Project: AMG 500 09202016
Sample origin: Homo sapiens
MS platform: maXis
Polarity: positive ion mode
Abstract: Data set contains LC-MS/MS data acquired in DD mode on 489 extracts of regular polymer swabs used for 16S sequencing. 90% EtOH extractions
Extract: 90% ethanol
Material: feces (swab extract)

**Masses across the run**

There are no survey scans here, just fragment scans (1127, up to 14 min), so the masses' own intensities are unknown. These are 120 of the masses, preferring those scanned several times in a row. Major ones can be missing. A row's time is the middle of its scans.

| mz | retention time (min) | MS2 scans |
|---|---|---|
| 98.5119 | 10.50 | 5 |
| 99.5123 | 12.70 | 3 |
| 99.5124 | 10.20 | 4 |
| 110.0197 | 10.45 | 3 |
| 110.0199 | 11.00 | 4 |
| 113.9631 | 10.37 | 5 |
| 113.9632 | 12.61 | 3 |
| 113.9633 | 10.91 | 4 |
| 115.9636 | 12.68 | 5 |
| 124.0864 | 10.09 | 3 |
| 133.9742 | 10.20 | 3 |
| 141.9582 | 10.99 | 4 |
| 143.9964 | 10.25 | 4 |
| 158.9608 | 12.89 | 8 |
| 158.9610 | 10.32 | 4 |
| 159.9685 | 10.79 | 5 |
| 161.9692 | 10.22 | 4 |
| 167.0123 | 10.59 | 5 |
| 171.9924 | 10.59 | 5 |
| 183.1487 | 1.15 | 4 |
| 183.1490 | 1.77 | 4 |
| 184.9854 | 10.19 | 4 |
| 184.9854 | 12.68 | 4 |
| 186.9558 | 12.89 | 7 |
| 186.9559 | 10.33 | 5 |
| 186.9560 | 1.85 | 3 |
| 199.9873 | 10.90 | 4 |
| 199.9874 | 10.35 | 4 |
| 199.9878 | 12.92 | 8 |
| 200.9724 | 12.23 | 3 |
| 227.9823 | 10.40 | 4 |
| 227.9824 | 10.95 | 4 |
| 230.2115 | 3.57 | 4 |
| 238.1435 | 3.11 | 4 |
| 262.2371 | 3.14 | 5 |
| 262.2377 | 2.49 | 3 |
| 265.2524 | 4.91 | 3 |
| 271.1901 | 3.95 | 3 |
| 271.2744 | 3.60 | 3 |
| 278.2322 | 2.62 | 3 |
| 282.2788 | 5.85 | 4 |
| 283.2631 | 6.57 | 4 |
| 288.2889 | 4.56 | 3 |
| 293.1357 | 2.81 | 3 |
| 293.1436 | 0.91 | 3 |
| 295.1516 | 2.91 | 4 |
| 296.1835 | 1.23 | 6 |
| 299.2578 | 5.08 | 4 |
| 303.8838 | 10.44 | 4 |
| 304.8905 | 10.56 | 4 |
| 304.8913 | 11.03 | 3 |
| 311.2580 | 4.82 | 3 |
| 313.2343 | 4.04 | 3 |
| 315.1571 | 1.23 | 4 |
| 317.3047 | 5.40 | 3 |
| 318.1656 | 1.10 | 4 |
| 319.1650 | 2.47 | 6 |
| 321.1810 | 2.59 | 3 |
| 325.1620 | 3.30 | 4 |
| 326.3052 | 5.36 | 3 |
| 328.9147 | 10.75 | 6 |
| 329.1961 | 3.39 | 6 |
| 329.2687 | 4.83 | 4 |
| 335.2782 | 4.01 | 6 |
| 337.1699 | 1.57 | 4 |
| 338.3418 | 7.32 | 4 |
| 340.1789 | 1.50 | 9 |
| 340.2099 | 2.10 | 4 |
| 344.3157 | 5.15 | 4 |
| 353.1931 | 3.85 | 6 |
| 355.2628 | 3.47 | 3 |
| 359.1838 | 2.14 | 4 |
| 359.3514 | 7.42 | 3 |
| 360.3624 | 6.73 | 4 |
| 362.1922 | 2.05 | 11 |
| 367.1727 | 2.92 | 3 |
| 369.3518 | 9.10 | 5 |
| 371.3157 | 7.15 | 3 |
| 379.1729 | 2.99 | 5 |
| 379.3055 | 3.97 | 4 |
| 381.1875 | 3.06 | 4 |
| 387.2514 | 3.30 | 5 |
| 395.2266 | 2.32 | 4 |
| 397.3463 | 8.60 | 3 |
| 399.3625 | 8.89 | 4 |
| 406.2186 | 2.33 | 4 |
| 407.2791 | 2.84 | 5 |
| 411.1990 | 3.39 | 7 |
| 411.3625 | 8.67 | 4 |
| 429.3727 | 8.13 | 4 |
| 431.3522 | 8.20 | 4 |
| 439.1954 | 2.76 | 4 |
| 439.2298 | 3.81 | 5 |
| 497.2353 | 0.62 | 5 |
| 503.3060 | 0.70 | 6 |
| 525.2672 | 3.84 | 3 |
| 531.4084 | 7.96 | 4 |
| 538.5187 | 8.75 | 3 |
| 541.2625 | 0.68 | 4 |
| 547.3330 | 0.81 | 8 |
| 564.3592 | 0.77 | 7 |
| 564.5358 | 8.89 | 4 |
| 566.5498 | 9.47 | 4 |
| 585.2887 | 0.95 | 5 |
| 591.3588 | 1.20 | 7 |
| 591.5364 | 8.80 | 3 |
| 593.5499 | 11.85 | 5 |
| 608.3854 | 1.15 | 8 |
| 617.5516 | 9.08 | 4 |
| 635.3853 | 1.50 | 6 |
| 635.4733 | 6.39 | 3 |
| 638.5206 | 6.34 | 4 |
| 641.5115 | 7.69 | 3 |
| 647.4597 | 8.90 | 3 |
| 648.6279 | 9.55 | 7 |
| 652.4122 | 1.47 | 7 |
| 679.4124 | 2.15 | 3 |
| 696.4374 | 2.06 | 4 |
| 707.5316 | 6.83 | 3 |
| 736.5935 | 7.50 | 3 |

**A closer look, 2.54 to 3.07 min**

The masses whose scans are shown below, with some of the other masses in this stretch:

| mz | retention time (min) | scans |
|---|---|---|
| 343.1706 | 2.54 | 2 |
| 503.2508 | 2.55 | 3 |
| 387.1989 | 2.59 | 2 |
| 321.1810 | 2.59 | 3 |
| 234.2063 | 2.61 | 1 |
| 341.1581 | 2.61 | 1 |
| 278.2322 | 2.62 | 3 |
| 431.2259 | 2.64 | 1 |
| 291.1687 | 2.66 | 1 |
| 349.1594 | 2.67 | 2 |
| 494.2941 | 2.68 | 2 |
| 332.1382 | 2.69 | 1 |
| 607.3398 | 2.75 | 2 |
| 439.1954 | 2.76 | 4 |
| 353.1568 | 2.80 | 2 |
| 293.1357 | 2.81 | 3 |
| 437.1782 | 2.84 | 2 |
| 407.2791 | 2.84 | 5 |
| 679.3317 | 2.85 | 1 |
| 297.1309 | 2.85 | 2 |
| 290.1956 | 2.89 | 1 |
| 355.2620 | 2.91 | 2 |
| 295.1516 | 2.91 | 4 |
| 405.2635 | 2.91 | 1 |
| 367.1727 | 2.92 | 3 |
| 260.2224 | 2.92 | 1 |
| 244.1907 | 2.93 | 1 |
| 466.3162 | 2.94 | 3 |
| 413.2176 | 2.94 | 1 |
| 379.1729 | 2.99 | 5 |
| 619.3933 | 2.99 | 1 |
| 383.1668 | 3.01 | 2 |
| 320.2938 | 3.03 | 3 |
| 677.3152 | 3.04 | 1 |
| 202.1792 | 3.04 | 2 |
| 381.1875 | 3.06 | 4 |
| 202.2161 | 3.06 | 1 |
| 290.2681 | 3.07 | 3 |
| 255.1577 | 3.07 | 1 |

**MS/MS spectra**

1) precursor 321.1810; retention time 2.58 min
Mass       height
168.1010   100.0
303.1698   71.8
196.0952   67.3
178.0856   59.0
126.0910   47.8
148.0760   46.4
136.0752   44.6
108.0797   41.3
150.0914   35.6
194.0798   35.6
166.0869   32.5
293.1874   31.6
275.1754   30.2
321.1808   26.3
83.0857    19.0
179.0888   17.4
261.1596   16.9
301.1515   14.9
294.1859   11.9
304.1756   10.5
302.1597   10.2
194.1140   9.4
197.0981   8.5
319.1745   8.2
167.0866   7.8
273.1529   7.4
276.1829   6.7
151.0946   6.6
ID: C17H25N2O4+; most likely C17H24N2O4 as [M+H]+. No structure assigned.
Peak formulas, by exact mass: 83.0857 = C6H11+; 108.0797 = C7H10N+; 126.0910 = C7H12NO+ loss of C10H13NO3; 136.0752 = C8H10NO+ loss of C9H15NO3; 148.0760 = C9H10NO+ loss of C8H15NO3; 150.0914 = C9H12NO+ loss of C8H13NO3; 168.1010 = C9H14NO2+ loss of C8H11NO2; 178.0856 = C10H12NO2+ loss of C7H13NO2; 194.0798 = C10H12NO3+ loss of C7H13NO; 196.0952 = C10H14NO3+ loss of C7H11NO; 261.1596 = C15H21N2O2+ loss of C2H4O2; 275.1754 = C16H23N2O2+ loss of CH2O2; 303.1698 = C17H23N2O3+ loss of H2O; 321.1808 = precursor

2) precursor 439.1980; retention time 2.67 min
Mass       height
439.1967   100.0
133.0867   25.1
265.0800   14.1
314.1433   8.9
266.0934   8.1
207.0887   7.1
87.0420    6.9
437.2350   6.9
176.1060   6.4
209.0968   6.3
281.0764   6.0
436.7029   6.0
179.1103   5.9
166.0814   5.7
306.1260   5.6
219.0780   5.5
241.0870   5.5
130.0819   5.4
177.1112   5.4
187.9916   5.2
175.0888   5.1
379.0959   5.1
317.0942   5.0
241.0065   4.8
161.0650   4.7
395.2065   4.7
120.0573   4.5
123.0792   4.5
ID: Losses from the precursor: CO2 to 395.2065.

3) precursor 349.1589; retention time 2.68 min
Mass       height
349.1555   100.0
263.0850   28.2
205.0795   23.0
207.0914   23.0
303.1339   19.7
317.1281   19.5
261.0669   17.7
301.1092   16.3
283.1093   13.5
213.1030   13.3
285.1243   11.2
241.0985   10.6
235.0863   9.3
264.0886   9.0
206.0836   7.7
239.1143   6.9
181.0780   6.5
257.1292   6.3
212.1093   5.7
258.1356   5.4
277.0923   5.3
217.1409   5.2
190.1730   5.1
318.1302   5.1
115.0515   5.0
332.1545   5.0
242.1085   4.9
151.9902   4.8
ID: No confident match or formula.

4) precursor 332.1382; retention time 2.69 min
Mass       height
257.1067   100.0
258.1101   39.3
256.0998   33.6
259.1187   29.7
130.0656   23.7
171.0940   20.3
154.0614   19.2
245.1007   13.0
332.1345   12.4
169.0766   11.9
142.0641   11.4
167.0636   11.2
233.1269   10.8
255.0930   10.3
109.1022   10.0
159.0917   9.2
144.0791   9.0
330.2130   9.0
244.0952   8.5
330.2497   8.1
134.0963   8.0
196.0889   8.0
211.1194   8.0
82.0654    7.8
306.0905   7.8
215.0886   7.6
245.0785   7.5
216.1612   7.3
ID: Losses from the precursor: C2H5NO2 to 257.1067. Small ions: 142.0641 C10H8N+, 134.0963 C9H12N+, 130.0656 C9H8N+, 82.0654 C5H8N+. Commonly read as 130.0656 (indole methylene), though other structures fit.

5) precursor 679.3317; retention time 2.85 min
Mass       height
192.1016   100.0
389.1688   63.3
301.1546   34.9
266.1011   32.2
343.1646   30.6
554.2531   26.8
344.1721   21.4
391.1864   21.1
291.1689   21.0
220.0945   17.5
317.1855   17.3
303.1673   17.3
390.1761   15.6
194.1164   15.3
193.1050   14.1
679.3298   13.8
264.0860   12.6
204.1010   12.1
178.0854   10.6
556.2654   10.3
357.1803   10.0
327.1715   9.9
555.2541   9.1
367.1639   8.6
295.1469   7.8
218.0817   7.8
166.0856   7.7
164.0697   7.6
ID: Not annotated.

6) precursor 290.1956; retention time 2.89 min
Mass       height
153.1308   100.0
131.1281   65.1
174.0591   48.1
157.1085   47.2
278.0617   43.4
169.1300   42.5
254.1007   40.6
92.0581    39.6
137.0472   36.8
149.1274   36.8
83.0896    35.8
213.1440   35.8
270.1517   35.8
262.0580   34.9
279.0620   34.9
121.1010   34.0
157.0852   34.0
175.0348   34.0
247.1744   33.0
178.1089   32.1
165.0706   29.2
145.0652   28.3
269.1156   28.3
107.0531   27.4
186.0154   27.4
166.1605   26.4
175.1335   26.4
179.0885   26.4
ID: Tentative composition C14H28NO5+. Some main peaks are unassigned, so the spectrum may be mixed.

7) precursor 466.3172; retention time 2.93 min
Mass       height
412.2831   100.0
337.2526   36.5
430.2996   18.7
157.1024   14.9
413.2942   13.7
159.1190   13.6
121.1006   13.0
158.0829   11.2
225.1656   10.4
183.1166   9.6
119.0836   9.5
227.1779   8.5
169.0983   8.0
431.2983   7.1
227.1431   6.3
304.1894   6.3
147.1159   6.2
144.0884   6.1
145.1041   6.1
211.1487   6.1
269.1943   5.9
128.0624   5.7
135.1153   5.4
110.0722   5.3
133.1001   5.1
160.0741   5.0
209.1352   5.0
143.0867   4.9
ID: Tentatively glycocholic acid, CC(CCC(=O)NCC(=O)O)C1CCC2C3C(O)CC4CC(O)CCC4(C)C3CC(O)C12C or a related isomer (C26H43NO6, [M+H]+). This scan alone may not settle the call.
Possible structures for C26H43NO6 [M+H]+ (probability): 0.08 glycocholic acid, CC(CCC(=O)NCC(=O)O)C1CCC2C3C(O)CC4CC(O)CCC4(C)C3CC(O)C12C; 0.06 CC(CCC(=O)NCC(=O)O)C1CCC2C3CC(O)C4CC(O)CCC4(C)C3CC(O)C12C; 0.05 CC(CCC(=O)NCC(=O)O)C1CCC2C3(O)CCC4CC(O)CCC4(C)C3CC(O)C12C; 0.05 glycohyocholic acid, CC(CCC(=O)NCC(=O)O)C1CCC2C3C(O)C(O)C4CC(O)CCC4(C)C3CCC12C; 0.05 CC(CCC(=O)NCC(=O)O)C1CCC2C3CC(O)C4C(O)CCCC4(C)C3CC(O)C12C; 0.71 not listed
Peak formulas, by exact mass: 121.1006 = C9H13+; 133.1001 = C10H13+; 147.1159 = C11H15+; 183.1166 = C14H15+; 227.1431 = C16H19O+; 227.1779 = C17H23+; 304.1894 = C18H26NO3+ loss of C8H18O3; 337.2526 = C24H33O+; 412.2831 = C26H38NO3+ loss of 3 H2O

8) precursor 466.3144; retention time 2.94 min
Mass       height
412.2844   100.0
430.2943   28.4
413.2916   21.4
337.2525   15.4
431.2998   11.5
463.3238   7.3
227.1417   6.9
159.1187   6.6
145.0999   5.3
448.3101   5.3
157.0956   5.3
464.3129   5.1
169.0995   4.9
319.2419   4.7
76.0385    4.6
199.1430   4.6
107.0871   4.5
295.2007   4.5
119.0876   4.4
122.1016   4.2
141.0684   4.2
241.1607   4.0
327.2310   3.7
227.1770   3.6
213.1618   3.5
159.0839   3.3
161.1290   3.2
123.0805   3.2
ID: Formula C26H43NO6, ion [M+H]+. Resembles glycocholic acid (CC(CCC(=O)NCC(=O)O)C1CCC2C3C(O)CC4CC(O)CCC4(C)C3CC(O)C12C) but not peak for peak; possibly an isomer. Belongs to Lipids and lipid-like molecules / Steroids and steroid derivatives.
Peak formulas, by exact mass: 213.1618 = C16H21+; 227.1417 = C16H19O+; 319.2419 = C24H31+; 337.2525 = C24H33O+; 412.2844 = C26H38NO3+ loss of 3 H2O; 413.2916 = C26H39NO3+•; 430.2943 = C26H40NO4+ loss of 2 H2O

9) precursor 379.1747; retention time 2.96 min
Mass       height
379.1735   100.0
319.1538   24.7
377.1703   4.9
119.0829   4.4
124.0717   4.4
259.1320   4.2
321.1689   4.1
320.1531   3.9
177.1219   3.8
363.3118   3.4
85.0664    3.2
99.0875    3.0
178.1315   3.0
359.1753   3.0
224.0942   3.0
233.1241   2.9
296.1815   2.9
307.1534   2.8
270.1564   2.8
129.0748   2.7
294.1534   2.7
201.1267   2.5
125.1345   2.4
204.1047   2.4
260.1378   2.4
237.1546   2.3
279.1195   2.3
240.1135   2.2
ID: Tentative composition C20H27O7+.

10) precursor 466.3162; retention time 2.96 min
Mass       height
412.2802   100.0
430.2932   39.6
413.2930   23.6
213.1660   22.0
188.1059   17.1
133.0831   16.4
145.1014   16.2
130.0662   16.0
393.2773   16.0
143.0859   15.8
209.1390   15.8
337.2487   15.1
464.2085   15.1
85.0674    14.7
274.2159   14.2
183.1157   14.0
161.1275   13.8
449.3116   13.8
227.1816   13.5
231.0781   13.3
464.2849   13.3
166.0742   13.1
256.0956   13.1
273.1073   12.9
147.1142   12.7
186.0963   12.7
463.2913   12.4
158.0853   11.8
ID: Tentatively glycocholic acid, CC(CCC(=O)NCC(=O)O)C1CCC2C3C(O)CC4CC(O)CCC4(C)C3CC(O)C12C or a related isomer (C26H43NO6, [M+H]+).

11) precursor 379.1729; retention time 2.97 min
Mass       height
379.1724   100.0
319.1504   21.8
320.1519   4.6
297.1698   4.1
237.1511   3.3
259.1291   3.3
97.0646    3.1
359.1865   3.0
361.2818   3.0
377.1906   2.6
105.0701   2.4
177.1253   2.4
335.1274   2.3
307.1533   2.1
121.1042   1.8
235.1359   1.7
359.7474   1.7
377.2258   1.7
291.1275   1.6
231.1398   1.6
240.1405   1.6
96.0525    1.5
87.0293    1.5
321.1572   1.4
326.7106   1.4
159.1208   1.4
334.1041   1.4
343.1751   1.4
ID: Tentative composition C18H28NaO7+.
Peak formulas, by exact mass: 97.0646 = C6H9O+; 105.0701 = C8H9+; 177.1253 = C10H18NaO+; 259.1291 = C14H20NaO3+ loss of C4H8O4; 297.1698 = C16H25O5+ loss of C2H3NaO2; 307.1533 = C17H23O5+; 319.1504 = C16H24NaO5+ loss of C2H4O2; 343.1751 = C17H27O7+ loss of CHNa; 379.1724 = precursor

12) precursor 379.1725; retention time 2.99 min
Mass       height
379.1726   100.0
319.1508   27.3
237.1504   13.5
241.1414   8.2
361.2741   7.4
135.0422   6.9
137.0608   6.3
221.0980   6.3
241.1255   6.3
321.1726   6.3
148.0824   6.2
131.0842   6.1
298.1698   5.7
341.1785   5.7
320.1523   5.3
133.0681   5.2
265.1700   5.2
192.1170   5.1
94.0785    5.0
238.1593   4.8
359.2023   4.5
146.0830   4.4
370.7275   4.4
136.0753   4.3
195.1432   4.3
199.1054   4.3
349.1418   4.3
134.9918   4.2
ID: Ion formula C18H28NaO7+; adduct and structure open. This scan alone may not settle the call.

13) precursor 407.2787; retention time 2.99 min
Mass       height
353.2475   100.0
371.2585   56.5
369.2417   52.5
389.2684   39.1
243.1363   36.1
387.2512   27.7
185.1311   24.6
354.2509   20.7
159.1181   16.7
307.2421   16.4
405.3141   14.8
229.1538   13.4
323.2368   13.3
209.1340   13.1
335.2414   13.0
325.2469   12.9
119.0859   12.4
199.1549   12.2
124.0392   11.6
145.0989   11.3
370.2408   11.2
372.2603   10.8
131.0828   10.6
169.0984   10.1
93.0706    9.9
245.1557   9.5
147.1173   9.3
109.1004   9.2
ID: [M+H]+ of C24H38O5; best candidate, uncertain: 3-alpha-7-beta-12-keto, CC(CCC(=O)O)C1CCC2C3C(O)CC4CC(O)CCC4(C)C3CC(=O)C12C.

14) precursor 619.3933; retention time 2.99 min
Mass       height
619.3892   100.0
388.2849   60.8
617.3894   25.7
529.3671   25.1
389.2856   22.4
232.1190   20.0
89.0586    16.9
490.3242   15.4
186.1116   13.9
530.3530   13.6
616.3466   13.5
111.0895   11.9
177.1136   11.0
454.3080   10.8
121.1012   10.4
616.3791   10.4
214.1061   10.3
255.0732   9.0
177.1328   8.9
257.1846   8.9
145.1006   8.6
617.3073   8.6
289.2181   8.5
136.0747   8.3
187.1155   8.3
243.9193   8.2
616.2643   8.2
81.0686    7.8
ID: Small ions: 145.1006 C11H13+, 121.1012 C9H13+, 89.0586 C4H9O2+. Commonly read as 89.0586 (polyethylene glycol unit), though other structures fit.

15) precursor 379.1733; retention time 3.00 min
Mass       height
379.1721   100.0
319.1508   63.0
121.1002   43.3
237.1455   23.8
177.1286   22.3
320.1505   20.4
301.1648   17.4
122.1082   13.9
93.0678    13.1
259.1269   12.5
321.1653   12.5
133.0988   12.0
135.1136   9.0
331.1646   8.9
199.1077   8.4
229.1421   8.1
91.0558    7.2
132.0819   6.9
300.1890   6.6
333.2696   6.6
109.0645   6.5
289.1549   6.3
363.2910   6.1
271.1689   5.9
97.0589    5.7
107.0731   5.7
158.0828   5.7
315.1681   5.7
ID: C18H28NaO7+; most likely C18H28O7 as [M+Na]+. No structure assigned. Class: Carboxylic acids and derivatives. This scan alone may not settle the call.
Peak formulas, by exact mass: 109.0645 = C7H9O+; 121.1002 = C9H13+; 199.1077 = C12H16NaO+ loss of C6H12O6; 229.1421 = C12H21O4+ loss of C6H7NaO3; 237.1455 = C12H22NaO3+ loss of C6H6O4; 301.1648 = C15H25O6+ loss of C3H3NaO; 319.1508 = C16H24NaO5+ loss of C2H4O2; 321.1653 = C16H26NaO5+ loss of C2H2O2; 379.1721 = precursor

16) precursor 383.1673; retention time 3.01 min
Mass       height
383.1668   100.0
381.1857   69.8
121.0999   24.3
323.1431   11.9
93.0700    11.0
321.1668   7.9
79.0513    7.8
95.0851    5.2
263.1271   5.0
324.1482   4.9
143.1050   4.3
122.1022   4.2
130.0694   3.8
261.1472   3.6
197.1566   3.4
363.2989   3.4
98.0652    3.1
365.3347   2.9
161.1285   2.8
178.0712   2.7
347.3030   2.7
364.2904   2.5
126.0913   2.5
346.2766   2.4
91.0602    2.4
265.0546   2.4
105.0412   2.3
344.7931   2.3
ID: Ion formula C17H28NaO8+; adduct and structure open. This scan alone may not settle the call.

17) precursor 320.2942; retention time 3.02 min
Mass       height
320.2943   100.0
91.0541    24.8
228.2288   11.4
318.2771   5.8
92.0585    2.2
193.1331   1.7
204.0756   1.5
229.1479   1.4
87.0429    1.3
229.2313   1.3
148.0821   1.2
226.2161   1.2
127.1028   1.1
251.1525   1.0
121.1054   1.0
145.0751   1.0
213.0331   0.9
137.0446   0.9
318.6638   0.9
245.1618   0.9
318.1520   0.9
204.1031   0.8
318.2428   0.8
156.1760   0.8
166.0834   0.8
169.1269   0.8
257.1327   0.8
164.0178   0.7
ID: Tentative composition C21H38NO+. Class: Benzene and substituted derivatives.
Peak formulas, by exact mass: 91.0541 = C7H7+; 226.2161 = C14H28NO+ loss of C7H10; 320.2943 = precursor

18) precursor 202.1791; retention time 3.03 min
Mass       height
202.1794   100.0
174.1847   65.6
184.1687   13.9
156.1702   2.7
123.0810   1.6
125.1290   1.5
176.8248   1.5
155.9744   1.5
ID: C11H24NO2+; most likely C11H23NO2 as [M+H]+. No structure assigned.
Possible structures for C11H23NO2 [M+H]+ (probability): 0.18 CCCCCCCCN(C=O)CCO (in silico); 0.82 not listed
Peak formulas, by exact mass: 174.1847 = C10H24NO+ loss of CO; 184.1687 = C11H22NO+ loss of H2O; 202.1794 = precursor

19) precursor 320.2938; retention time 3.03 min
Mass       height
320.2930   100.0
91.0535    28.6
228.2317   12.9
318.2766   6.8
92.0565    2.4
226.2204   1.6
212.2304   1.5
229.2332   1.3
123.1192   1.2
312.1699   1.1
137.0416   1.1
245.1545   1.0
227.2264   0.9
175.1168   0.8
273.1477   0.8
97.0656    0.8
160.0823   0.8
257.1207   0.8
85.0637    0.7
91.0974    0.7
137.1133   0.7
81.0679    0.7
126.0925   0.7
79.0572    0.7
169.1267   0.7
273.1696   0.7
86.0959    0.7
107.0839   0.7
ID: Ion formula C21H38NO+; adduct and structure open. Class: Benzene and substituted derivatives.
Possible structures for C21H38NO [M]+ (probability): 0.22 benzyl-(2-hydroxydodecyl)-dimethylazanium, CCCCCCCCCCC(O)C[N+](C)(C)Cc1ccccc1; 0.78 not listed
Peak formulas, by exact mass: 91.0535 = C7H7+; 228.2317 = C14H30NO+ loss of C7H8; 320.2930 = precursor

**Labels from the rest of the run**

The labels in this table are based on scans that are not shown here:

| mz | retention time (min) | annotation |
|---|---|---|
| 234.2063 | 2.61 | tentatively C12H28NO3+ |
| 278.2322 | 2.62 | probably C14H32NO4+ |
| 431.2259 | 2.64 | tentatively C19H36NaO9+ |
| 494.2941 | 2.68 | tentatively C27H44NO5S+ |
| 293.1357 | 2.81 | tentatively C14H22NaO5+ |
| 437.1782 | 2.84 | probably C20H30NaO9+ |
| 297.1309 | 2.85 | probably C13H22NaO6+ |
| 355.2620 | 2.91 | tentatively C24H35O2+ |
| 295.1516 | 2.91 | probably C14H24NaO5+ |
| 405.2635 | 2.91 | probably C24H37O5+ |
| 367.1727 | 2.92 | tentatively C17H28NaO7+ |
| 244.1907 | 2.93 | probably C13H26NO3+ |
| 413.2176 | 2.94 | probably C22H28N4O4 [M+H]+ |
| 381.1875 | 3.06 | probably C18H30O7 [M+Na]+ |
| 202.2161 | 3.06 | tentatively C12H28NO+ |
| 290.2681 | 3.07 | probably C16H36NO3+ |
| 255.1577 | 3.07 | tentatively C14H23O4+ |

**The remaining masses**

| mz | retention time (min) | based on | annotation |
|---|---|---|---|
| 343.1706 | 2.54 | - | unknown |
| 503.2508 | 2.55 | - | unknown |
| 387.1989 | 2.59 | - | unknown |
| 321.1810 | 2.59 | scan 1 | probably C17H24N2O4 [M+H]+ |
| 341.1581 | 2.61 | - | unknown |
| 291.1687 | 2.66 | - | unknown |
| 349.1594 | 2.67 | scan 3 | unknown |
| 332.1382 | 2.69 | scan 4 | unknown |
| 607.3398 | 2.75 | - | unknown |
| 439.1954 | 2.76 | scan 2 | unknown |
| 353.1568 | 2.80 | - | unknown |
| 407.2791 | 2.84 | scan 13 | tentatively 3-alpha-7-beta-12-keto, C24H38O5 [M+H]+ |
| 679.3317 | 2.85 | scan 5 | unknown |
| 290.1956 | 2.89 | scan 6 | tentatively C14H28NO5+ (the spectrum may be mixed) |
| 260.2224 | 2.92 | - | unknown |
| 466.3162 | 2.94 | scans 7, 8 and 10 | tentatively glycocholic acid or an isomer, C26H43NO6 [M+H]+ |
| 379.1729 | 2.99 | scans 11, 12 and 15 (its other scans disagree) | probably C18H28O7 [M+Na]+ |
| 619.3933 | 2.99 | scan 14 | unknown |
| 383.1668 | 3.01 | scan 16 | probably C17H28NaO8+ |
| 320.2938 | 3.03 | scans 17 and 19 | tentatively C21H38NO+ |
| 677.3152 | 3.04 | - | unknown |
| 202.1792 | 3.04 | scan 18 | probably C11H23NO2 [M+H]+ |